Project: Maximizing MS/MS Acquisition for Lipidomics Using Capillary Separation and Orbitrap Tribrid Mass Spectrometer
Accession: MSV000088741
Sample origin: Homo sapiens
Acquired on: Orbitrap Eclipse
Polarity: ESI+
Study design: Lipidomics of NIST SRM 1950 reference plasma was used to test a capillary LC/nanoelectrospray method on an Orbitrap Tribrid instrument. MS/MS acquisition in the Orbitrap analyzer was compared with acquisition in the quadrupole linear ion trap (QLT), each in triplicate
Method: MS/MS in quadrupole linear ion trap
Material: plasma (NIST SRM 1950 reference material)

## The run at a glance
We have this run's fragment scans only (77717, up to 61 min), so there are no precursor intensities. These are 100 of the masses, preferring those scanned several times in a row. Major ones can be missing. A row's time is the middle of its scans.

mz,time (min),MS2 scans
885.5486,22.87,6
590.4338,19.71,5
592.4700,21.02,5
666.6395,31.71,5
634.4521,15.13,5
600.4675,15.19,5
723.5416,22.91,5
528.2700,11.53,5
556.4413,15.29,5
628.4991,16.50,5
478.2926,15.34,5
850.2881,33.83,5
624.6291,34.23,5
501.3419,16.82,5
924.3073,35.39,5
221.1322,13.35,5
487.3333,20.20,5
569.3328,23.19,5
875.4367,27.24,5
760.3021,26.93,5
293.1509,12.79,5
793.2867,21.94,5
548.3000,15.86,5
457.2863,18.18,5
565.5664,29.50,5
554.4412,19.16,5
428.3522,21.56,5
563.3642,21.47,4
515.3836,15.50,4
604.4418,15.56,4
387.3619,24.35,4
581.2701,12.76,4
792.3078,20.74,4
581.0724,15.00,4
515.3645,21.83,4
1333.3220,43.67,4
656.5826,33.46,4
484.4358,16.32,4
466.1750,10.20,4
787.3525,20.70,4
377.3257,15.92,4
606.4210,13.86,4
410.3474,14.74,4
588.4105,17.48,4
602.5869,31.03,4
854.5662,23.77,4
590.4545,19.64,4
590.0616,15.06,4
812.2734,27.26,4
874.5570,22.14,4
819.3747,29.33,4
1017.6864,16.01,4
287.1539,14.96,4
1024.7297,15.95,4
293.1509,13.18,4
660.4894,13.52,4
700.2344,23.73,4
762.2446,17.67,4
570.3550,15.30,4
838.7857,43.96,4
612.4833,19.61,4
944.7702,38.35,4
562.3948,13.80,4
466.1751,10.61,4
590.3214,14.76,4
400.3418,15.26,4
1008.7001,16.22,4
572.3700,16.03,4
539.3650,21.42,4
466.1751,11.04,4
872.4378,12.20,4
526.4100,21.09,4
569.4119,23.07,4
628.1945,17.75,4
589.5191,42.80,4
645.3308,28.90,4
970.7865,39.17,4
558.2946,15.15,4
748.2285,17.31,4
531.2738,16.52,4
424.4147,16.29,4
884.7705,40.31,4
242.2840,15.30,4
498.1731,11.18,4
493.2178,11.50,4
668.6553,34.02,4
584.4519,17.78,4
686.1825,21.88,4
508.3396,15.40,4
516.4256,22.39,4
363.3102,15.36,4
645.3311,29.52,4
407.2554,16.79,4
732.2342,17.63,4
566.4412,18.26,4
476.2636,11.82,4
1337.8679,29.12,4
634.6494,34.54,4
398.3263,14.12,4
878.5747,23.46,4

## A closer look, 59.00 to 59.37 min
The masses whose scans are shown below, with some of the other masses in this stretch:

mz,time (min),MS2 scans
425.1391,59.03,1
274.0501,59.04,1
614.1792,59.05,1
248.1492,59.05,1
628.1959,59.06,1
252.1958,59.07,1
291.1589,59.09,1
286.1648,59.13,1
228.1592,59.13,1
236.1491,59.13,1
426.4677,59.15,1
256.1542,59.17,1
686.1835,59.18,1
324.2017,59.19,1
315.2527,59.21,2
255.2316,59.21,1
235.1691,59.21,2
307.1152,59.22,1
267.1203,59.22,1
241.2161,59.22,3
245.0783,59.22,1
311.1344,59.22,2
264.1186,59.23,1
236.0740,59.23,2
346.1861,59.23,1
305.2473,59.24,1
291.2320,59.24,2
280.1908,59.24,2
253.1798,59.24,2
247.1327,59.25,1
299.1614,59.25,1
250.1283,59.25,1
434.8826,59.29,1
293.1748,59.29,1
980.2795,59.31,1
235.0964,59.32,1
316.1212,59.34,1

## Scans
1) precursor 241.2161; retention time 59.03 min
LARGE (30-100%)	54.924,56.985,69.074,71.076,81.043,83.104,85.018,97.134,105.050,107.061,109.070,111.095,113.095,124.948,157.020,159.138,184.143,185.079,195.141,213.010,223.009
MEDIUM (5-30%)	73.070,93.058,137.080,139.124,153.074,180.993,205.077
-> Best ion formula, uncertain: C15H29O2+. Much of the strong signal is not assigned to this ion.

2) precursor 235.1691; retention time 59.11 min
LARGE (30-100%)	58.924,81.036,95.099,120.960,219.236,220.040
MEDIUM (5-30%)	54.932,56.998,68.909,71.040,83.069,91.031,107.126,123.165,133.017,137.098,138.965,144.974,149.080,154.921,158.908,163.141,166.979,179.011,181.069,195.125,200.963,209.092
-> Best ion formula, uncertain: C15H23O2+. Much of the strong signal is not assigned to this ion.

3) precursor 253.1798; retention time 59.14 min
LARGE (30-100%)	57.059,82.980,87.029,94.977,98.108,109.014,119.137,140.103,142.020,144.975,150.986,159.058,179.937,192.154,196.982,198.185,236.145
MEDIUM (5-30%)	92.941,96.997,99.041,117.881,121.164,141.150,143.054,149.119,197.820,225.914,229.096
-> Formula: undetermined. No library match.

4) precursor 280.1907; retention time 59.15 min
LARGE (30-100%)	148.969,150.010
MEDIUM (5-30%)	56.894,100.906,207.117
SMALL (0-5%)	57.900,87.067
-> Best ion formula, uncertain: C16H26NO3+. Much of the strong signal is not assigned to this ion.

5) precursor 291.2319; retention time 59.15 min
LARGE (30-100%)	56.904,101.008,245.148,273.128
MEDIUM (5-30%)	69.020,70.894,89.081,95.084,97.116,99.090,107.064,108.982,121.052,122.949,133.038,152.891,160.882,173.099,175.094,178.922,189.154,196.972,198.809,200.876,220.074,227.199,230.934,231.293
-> Best ion formula, uncertain: C19H31O2+. Much of the strong signal is not assigned to this ion.

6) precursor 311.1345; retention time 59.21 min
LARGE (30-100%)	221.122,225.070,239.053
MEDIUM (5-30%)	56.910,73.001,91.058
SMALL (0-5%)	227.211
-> Likely siloxane background ion. A better scan would help confirm this. Estimated probability 0.93.

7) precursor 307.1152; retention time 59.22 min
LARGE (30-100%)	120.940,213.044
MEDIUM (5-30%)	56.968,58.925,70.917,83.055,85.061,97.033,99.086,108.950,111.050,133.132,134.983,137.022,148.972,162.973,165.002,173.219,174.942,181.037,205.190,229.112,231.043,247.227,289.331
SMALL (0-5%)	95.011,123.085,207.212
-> Best ion formula, uncertain: C14H20NaO6+. Another ion of the same compound would help confirm this. Much of the strong signal is not assigned to this ion.

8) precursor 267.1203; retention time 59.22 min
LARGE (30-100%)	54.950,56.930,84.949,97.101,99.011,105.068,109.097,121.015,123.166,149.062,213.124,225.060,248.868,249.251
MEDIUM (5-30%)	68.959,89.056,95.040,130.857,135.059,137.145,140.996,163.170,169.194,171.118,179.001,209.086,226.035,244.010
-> Losses from the precursor: C6H10O5 to 105.068. Formula: undetermined. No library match.

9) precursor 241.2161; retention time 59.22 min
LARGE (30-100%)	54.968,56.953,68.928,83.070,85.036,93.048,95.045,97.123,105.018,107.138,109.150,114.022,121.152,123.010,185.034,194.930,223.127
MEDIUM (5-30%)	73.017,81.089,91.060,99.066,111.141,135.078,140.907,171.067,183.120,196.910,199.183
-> Best ion formula, uncertain: C15H29O2+. Much of the strong signal is not assigned to this ion.

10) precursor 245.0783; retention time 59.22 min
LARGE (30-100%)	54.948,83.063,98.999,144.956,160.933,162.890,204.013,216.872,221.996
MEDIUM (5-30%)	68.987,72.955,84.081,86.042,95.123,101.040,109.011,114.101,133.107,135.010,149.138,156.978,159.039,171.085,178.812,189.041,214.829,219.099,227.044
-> Formula: undetermined. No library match.

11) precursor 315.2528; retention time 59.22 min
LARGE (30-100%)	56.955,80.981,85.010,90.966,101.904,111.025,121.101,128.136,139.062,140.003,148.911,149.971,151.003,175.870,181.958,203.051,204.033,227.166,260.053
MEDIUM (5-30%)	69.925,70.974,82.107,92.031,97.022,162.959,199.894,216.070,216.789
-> Best ion formula, uncertain: C18H35O4+. Much of the strong signal is not assigned to this ion.

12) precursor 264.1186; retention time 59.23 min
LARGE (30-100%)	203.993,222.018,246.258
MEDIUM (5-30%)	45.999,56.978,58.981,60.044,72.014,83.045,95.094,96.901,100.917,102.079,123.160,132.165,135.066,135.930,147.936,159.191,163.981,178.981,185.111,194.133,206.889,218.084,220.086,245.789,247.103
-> Formula: undetermined. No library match.

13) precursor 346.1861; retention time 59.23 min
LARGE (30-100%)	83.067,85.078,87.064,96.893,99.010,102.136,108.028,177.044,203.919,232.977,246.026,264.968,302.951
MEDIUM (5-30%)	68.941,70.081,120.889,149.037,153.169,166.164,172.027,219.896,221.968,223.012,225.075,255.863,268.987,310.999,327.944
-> Best ion formula, uncertain: C16H28NO7+. Much of the strong signal is not assigned to this ion.

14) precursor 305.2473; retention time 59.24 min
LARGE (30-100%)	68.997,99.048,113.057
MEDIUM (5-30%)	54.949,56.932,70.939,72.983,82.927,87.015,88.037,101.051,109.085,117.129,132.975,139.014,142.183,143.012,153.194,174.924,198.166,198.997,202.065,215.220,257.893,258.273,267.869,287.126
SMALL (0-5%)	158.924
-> Best ion formula, uncertain: C20H33O2+. Much of the strong signal is not assigned to this ion.

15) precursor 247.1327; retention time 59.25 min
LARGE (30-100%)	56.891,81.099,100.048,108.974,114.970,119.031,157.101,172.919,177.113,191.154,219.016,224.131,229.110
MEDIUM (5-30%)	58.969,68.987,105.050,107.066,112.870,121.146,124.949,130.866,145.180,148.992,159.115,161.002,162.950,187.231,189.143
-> Formula: undetermined. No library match.

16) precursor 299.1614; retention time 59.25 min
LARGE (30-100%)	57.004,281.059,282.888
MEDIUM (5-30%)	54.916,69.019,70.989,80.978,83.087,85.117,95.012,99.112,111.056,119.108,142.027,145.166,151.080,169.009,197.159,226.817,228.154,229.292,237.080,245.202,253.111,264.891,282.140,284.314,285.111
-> Best ion formula, uncertain: C17H24NaO3+. Another ion of the same compound would help confirm this.

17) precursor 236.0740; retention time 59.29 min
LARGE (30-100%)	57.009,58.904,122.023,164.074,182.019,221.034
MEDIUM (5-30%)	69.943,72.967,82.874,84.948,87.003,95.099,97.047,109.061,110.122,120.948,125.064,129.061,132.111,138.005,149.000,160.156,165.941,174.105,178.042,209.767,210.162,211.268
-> Likely formula C12H13NO2S ([M+H]+, ion C12H14NO2S+). Much of the strong signal is not assigned to this ion.

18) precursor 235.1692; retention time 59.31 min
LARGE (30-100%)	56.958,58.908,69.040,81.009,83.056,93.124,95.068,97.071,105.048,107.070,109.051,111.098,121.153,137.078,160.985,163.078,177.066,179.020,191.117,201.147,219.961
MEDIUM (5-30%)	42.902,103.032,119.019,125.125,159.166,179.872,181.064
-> Best ion formula, uncertain: C15H23O2+. Much of the strong signal is not assigned to this ion.

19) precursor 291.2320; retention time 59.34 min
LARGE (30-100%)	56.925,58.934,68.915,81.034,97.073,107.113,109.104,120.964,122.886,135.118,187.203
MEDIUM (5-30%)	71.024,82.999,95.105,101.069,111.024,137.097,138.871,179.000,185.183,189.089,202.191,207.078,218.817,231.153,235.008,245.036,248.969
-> Best ion formula, uncertain: C19H31O2+. Much of the strong signal is not assigned to this ion.

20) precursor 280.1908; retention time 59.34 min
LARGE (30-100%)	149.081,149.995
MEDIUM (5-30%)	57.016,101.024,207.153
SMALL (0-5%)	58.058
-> Best ion formula, uncertain: C16H26NO3+. Much of the strong signal is not assigned to this ion.

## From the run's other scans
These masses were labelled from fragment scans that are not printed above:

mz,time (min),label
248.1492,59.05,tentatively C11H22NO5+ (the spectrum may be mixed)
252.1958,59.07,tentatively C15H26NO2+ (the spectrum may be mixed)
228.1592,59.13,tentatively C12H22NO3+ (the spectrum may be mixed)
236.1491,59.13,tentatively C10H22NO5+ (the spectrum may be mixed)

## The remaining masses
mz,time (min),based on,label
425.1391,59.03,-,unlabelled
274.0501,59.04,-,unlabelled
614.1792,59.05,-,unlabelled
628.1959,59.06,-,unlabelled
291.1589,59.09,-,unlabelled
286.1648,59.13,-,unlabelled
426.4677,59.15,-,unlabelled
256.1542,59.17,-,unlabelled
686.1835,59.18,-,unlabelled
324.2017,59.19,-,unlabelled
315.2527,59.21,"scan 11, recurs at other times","tentatively C18H35O4+ (the spectrum may be mixed) (perhaps background, or a peak's tail)"
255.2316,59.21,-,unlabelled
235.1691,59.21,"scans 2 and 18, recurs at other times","tentatively C15H23O2+ (the spectrum may be mixed) (perhaps background, or a peak's tail)"
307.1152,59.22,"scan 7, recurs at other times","tentatively C14H20NaO6+ (the spectrum may be mixed) (perhaps background, or a peak's tail)"
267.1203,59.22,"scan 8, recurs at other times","unlabelled (perhaps background, or a peak's tail)"
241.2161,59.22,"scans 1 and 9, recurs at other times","tentatively C15H29O2+ (the spectrum may be mixed) (perhaps background, or a peak's tail)"
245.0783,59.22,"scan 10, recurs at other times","unlabelled (perhaps background, or a peak's tail)"
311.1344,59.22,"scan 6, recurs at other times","probably a siloxane background ion (perhaps background, or a peak's tail)"
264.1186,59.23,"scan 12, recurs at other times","unlabelled (perhaps background, or a peak's tail)"
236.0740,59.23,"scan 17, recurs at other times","probably C12H13NO2S [M+H]+ (the spectrum may be mixed) (perhaps background, or a peak's tail)"
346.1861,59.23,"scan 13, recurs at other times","tentatively C16H28NO7+ (the spectrum may be mixed) (perhaps background, or a peak's tail)"
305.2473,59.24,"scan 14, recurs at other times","tentatively C20H33O2+ (the spectrum may be mixed) (perhaps background, or a peak's tail)"
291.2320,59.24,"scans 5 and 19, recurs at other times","tentatively C19H31O2+ (the spectrum may be mixed) (perhaps background, or a peak's tail)"
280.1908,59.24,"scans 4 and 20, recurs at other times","tentatively C16H26NO3+ (the spectrum may be mixed) (perhaps background, or a peak's tail)"
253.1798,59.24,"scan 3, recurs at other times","unlabelled (perhaps background, or a peak's tail)"
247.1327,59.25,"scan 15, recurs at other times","unlabelled (perhaps background, or a peak's tail)"
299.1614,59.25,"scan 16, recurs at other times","tentatively C17H24NaO3+ (perhaps background, or a peak's tail)"
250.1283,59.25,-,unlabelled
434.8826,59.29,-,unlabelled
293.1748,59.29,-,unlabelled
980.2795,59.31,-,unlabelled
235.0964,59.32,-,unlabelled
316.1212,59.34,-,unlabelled